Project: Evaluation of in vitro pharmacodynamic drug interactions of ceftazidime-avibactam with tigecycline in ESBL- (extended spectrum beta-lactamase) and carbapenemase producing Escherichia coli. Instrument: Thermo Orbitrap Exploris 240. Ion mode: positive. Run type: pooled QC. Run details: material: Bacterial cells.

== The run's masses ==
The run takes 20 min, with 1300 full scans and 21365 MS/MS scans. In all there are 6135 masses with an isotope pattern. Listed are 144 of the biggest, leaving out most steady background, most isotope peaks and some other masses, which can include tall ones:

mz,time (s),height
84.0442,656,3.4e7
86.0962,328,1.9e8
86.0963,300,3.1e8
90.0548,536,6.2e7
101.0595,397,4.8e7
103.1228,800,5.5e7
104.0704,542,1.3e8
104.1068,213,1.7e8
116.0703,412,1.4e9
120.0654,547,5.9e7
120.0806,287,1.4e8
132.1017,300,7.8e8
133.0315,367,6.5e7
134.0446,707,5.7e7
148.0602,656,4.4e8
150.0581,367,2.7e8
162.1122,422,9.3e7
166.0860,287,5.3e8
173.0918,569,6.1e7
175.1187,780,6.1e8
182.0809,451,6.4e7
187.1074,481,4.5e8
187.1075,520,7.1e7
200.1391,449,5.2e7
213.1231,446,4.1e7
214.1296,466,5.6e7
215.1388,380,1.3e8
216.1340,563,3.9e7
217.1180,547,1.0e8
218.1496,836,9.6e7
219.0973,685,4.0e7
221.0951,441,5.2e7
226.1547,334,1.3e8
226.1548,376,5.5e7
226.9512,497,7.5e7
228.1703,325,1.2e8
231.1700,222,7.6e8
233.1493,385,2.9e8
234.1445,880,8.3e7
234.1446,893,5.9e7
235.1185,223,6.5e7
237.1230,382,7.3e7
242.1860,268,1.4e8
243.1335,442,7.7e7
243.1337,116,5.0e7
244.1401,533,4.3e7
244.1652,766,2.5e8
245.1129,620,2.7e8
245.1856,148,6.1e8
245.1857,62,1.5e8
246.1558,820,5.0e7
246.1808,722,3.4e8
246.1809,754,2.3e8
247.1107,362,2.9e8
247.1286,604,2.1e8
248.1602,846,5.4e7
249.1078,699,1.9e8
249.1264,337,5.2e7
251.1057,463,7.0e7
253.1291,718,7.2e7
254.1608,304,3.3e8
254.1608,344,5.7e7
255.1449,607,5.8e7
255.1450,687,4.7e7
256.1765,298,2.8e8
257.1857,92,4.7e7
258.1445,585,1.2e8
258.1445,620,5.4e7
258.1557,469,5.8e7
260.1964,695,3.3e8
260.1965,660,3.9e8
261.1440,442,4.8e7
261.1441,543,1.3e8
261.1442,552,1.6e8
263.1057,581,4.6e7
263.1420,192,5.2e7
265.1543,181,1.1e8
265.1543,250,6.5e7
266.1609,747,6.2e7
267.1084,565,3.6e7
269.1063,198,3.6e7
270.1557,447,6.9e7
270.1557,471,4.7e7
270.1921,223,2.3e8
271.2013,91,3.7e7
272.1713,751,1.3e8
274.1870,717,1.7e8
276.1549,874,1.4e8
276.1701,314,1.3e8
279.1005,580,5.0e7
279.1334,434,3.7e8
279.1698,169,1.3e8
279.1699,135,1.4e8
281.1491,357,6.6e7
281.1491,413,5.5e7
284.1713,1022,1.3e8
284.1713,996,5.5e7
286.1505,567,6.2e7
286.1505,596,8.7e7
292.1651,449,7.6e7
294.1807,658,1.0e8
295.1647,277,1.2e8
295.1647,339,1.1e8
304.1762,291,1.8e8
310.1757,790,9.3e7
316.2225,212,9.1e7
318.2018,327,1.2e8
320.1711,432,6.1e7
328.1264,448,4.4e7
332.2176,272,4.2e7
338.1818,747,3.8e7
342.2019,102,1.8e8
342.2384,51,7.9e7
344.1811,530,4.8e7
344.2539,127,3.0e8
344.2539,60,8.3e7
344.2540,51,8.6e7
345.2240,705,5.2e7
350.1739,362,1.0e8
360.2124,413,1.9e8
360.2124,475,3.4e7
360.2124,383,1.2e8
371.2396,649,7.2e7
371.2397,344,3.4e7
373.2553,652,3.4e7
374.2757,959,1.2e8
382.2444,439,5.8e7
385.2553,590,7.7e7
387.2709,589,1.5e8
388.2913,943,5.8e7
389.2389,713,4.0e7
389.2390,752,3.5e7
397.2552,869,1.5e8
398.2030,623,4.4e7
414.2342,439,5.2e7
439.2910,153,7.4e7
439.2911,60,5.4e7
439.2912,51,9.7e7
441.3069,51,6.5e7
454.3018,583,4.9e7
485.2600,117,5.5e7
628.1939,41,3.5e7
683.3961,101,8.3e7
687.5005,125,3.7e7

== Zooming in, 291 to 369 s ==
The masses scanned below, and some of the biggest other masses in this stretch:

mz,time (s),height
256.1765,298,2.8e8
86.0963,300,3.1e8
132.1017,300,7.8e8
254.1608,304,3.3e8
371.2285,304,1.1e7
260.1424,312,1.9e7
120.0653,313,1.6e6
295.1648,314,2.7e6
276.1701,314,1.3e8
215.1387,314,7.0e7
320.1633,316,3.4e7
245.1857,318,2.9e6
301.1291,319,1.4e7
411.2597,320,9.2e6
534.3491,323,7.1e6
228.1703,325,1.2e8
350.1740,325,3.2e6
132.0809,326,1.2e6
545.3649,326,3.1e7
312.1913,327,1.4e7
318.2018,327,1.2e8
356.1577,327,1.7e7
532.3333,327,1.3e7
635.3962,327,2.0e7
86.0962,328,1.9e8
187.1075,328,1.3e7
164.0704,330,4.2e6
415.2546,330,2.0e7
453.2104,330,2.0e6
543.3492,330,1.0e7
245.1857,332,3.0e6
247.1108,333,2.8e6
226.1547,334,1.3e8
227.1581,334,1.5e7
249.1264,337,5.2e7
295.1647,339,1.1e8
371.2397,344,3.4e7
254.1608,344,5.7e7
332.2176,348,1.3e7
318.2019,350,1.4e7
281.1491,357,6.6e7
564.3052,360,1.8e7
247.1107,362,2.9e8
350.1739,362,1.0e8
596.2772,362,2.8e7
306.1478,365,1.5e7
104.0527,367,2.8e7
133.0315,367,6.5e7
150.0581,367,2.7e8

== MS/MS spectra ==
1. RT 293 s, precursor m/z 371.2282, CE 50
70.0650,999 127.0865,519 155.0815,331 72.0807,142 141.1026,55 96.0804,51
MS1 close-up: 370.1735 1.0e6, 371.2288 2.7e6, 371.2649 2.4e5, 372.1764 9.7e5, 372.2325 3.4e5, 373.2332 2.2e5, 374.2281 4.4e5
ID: Ion C17H31N4O5+, likely [M+H]+ of C17H30N4O5; structure open. (p = 1.00).
Chance of each structure for C17H30N4O5 [M+H]+:
0.22 CC(C)C(NC(=O)C(NC(=O)C1CCCN1C(=O)CN)C(C)C)C(=O)O (in silico)
0.78 not listed
Assigned peaks:
70.0650 C4H8N+
72.0807 C4H10N+
96.0804 C6H10N+
127.0865 C6H11N2O+
141.1026 C7H13N2O+
155.0815 C7H11N2O2+

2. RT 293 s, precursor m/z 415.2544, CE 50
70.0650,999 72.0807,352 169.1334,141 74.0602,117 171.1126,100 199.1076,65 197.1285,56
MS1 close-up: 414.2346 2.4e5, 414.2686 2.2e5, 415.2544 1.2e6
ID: Ion C19H35N4O6+, likely [M+H]+ of C19H34N4O6; structure open. (p = 1.00). Likely class: Polypeptides.
Chance of each structure for C19H34N4O6 [M+H]+:
0.21 CC(C)C(NC(=O)C(NC(=O)C1CCCN1C(=O)C(N)C(C)O)C(C)C)C(=O)O (in silico)
0.79 not listed
Assigned peaks:
70.0650 C4H8N+
72.0807 C4H10N+
74.0602 C3H8NO+
169.1334 C9H17N2O+
171.1126 C8H15N2O2+
197.1285 C10H17N2O2+
199.1076 C9H15N2O3+

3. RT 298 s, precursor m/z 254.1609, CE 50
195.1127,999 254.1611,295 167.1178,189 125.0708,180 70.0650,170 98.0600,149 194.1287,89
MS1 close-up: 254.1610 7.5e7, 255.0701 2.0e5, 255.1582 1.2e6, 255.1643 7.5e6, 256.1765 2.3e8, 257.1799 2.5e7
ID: [M+H]+ of C11H19N5O2; a weak lead is Verpacamide A, NC(N)=NCCCC1NC(=O)C2CCCN2C1=O or something close to it. (p = 0.60).
Assigned peaks:
70.0650 C4H8N+ (loss of C7H12N4O2)
98.0600 C5H8NO+ (loss of C6H12N4O)
125.0708 C6H9N2O+ (loss of C5H11N3O)
167.1178 C9H15N2O+ (loss of C2H5N3O)
194.1287 C10H16N3O+ (loss of CH4N2O)
195.1127 C10H15N2O2+ (loss of CH5N3)
254.1611 C11H20N5O2+ (precursor)

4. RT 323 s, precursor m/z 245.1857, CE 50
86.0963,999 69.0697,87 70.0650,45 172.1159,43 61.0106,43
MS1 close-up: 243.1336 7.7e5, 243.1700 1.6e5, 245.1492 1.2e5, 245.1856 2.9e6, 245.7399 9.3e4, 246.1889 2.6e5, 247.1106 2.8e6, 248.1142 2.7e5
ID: [M+H]+ of C12H24N2O3; a weak lead is H-Leu-Ile-OH, CCC(C)C(NC(=O)C(N)CC(C)C)C(=O)O or something close to it. (p = 0.56).
Assigned peaks:
69.0697 C5H9+ (loss of C7H16N2O3)
70.0650 C4H8N+ (loss of C8H17NO3)
86.0963 C5H12N+ (loss of C7H13NO3)

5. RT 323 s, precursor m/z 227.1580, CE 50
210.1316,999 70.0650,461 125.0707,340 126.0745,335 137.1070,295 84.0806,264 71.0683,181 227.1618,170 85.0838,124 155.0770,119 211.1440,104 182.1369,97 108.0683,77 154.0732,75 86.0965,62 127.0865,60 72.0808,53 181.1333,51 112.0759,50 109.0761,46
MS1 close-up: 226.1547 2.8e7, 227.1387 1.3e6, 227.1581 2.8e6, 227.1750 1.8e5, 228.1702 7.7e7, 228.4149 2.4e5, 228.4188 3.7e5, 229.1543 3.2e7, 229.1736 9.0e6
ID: Composition C11H20N3O2+; not identified further. What was isolated is the M+1 isotope of that ion.

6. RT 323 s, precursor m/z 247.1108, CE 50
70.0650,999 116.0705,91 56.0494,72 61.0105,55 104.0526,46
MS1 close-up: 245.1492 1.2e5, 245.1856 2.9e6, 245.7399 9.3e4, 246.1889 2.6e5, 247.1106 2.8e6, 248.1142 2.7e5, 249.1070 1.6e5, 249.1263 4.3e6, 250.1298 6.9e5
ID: Likely Methionylproline, CSCCC(N)C(=O)N1CCCC1C(=O)O or a close isomer (C10H18N2O3S, [M+H]+). (p = 0.73).
Assigned peaks:
56.0494 C3H6N+ (loss of C7H13NO3S)
61.0105 C2H5S+ (loss of C8H14N2O3)
70.0650 C4H8N+ (loss of C6H11NO3S)
104.0526 C4H10NS+ (loss of C6H9NO3)
116.0705 C5H10NO2+ (loss of C5H9NOS)

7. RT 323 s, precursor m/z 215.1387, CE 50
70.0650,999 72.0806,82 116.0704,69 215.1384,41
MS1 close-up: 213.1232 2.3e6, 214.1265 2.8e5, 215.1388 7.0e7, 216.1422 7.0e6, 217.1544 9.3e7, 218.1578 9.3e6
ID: Likely H-Pro-Val-OH, CC(C)C(NC(=O)C1CCCN1)C(=O)O or a close isomer (C10H18N2O3, [M+H]+). (p = 0.78). Likely class: Carboxylic acids and derivatives.
Assigned peaks:
70.0650 C4H8N+ (loss of C6H11NO3)
72.0806 C4H10N+ (loss of C6H9NO3)
116.0704 C5H10NO2+ (loss of C5H9NO)
215.1384 C10H19N2O3+ (precursor)

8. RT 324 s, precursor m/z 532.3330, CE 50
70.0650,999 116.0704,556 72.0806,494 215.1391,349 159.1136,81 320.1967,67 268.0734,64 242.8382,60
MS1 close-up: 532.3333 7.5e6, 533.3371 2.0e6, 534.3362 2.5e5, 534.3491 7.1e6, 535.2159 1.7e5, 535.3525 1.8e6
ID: Low-mass fragments fit 116.0704 C5H10NO2+, 72.0806 C4H10N+, 70.0650 C4H8N+. No formula scored well. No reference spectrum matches.

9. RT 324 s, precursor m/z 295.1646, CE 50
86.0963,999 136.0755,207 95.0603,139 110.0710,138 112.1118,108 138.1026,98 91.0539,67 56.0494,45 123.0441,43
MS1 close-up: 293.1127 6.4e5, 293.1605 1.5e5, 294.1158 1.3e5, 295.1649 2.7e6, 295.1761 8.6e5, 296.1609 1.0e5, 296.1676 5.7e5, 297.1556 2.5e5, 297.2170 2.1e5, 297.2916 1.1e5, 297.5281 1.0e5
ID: Likely H-Leu-Tyr-OH, CC(C)CC(N)C(=O)NC(Cc1ccc(O)cc1)C(=O)O or a close isomer (C15H22N2O4, [M+H]+). A better scan would help confirm this. (p = 0.84).
Chance of each structure for C15H22N2O4 [M+H]+:
0.27 H-Leu-Tyr-OH, CC(C)CC(N)C(=O)NC(Cc1ccc(O)cc1)C(=O)O
0.13 Ile-Tyr, CCC(C)C(N)C(=O)NC(Cc1ccc(O)cc1)C(=O)O
0.60 not listed
Assigned peaks:
56.0494 C3H6N+
86.0963 C5H12N+
91.0539 C7H7+
95.0603 C5H7N2+
112.1118 C7H14N+ (loss of C8H9NO4)
123.0441 C7H7O2+ (loss of C8H16N2O2)
136.0755 C8H10NO+ (loss of C7H13NO3)

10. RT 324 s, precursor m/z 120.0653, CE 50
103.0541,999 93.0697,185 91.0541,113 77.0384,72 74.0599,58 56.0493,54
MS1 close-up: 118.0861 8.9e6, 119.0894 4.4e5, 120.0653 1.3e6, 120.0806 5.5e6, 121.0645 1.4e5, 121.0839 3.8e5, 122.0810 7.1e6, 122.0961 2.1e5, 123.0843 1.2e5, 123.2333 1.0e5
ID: Composition C4H10NO3+; not identified further. The spectrum may be mixed.

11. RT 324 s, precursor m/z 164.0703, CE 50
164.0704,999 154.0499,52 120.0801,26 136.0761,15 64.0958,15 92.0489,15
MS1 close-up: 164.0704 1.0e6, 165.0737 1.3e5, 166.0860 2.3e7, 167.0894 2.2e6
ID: Best ion formula, uncertain: C9H10NO2+.

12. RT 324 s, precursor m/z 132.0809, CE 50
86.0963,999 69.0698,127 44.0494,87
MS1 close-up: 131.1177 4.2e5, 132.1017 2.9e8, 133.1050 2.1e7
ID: Best ion formula, uncertain: C9H10N+. Possibly formed in the source. Much of the strong signal is not assigned to this ion. The spectrum may be mixed.

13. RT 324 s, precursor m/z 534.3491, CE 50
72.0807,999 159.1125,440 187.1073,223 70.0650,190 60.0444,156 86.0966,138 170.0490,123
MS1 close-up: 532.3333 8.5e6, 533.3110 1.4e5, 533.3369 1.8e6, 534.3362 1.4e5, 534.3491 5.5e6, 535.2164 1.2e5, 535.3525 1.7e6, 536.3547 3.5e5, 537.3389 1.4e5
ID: Low-mass fragments fit 159.1125 C7H15N2O2+, 86.0966 C5H12N+, 72.0807 C4H10N+, 70.0650 C4H8N+, 60.0444 C2H6NO+. No formula scored well. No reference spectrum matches.

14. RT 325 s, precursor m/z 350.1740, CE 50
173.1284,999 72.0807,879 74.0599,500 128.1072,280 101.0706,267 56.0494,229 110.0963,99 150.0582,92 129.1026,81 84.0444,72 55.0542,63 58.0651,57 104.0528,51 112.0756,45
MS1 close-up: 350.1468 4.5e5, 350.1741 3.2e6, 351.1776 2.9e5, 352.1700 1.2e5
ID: [M+H]+ of C14H27N3O5S; a weak lead is Thr-Val-Met, CSCCC(NC(=O)C(NC(=O)C(N)C(C)O)C(C)C)C(=O)O or something close to it. (p = 0.68).
Assigned peaks:
55.0542 C4H7+
56.0494 C3H6N+
58.0651 C3H8N+
72.0807 C4H10N+
74.0599 C3H8NO+
84.0444 C4H6NO+
101.0706 C4H9N2O+
104.0528 C4H10NS+
110.0963 C7H12N+
112.0756 C6H10NO+
128.1072 C7H14NO+
129.1026 C6H13N2O+
150.0582 C5H12NO2S+
173.1284 C8H17N2O2+ (loss of C6H11NO3S)

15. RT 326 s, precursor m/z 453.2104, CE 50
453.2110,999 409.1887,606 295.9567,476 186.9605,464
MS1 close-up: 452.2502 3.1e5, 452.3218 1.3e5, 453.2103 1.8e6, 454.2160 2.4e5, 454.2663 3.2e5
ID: This mass peaks at the same time as that of scan 2, and the two masses fit one molecule, C19H34N4O6, as [M+H]+ there and [M+K]+ here. That would make the ion C19H34KN4O6+.

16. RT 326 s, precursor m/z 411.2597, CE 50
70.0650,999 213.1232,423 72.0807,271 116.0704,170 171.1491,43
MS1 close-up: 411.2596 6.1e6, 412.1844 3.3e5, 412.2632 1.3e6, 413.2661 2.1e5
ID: [M+H]+ of C20H34N4O5; a weak lead is CC(C)C(N)C(=O)NC(C(=O)N1CCCC1C(=O)N1CCCC1C(=O)O)C(C)C or something close to it. (p = 0.56).
Assigned peaks:
70.0650 C4H8N+
72.0807 C4H10N+
116.0704 C5H10NO2+
171.1491 C9H19N2O+
213.1232 C10H17N2O3+ (loss of C10H18N2O2)

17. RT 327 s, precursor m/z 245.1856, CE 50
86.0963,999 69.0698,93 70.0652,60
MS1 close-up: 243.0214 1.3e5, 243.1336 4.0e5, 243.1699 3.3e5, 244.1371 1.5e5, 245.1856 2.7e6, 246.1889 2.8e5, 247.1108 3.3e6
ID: [M+H]+ of C12H24N2O3; a weak lead is H-Leu-Ile-OH, CCC(C)C(NC(=O)C(N)CC(C)C)C(=O)O or something close to it. (p = 0.58). Likely class: Carboxylic acids and derivatives.
Assigned peaks:
69.0698 C5H9+ (loss of C7H16N2O3)
70.0652 C4H8N+ (loss of C8H17NO3)
86.0963 C5H12N+ (loss of C7H13NO3)

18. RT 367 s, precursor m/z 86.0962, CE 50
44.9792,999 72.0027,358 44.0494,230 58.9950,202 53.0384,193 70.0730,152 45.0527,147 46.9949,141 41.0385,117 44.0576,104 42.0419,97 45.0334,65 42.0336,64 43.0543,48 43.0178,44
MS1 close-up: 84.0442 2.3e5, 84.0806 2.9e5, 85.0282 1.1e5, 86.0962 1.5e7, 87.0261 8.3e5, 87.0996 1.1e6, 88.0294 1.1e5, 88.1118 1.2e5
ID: Composition C5H12N+; not identified further. Possibly formed in the source. Much of the strong signal is not assigned to this ion.

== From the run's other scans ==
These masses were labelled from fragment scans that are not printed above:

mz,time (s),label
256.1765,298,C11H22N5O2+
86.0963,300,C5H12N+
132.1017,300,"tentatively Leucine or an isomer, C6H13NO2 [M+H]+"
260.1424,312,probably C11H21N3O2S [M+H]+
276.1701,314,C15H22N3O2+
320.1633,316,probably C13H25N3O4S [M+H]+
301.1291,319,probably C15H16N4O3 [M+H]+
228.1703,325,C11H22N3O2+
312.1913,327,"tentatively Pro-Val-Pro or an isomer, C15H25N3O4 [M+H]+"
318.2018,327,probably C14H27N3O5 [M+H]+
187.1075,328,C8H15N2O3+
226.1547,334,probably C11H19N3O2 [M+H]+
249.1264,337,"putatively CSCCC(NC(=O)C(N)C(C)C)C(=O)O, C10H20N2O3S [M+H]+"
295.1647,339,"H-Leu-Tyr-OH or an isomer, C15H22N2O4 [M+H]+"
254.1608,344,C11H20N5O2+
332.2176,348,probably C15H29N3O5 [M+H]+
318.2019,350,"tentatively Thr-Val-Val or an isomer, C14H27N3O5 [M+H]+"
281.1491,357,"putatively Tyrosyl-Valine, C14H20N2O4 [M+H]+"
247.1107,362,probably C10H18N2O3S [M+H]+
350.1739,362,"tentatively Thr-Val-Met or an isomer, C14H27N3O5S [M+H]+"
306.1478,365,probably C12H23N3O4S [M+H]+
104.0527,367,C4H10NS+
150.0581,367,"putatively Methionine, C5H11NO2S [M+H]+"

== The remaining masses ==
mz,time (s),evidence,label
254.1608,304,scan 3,"tentatively Verpacamide A or an isomer, C11H19N5O2 [M+H]+"
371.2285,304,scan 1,probably C17H30N4O5 [M+H]+
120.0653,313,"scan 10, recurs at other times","probably C4H10NO3+ (the spectrum may be mixed) (perhaps background, or a peak's tail)"
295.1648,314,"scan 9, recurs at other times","likely H-Leu-Tyr-OH or an isomer, C15H22N2O4 [M+H]+ (perhaps background, or a peak's tail)"
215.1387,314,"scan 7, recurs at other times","likely H-Pro-Val-OH or an isomer, C10H18N2O3 [M+H]+ (perhaps background, or a peak's tail)"
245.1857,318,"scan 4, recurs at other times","tentatively H-Leu-Ile-OH or an isomer, C12H24N2O3 [M+H]+ (perhaps background, or a peak's tail)"
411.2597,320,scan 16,"tentatively CC(C)C(N)C(=O)NC(C(=O)N1CCCC1C(=O)N1CCCC1C(=O)O)C(C)C or an isomer, C20H34N4O5 [M+H]+"
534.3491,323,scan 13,unknown
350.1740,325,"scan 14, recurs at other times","tentatively Thr-Val-Met or an isomer, C14H27N3O5S [M+H]+ (perhaps background, or a peak's tail)"
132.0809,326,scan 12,tentatively C9H10N+ (the spectrum may be mixed)
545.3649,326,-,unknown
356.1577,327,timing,probably [M+K]+ of the molecule that gives 318.2018 (C14H27N3O5)
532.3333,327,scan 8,unknown
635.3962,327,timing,probably [2M+H]+ of the molecule that gives 318.2018 (C14H27N3O5)
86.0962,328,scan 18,probably C5H12N+ (the spectrum may be mixed)
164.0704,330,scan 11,tentatively C9H10NO2+
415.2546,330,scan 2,probably C19H34N4O6 [M+H]+
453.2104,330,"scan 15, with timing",probably [M+K]+ of the molecule that gives 415.2546 (C19H34N4O6)
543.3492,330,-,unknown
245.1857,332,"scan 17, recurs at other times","tentatively H-Leu-Ile-OH or an isomer, C12H24N2O3 [M+H]+ (perhaps background, or a peak's tail)"
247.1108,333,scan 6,"likely Methionylproline or an isomer, C10H18N2O3S [M+H]+"
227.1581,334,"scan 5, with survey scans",probably an isotope peak of 226.1547
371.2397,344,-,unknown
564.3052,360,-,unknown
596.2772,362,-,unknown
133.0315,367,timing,probably [M+H-NH3]+ of the molecule that gives 150.0581 (putatively Methionine)

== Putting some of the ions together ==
- At 327 s, 3 masses probably come from one molecule, C14H27N3O5: 318.2018 [M+H]+, 356.1577 [M+K]+ and 635.3962 [2M+H]+.
- At 330 s, 2 masses probably come from one molecule, C19H34N4O6: 415.2546 [M+H]+ and 453.2104 [M+K]+.
- At 367 s, 2 masses probably come from one molecule, putatively Methionine (C5H11NO2S): 150.0581 [M+H]+ and 133.0315 [M+H-NH3]+.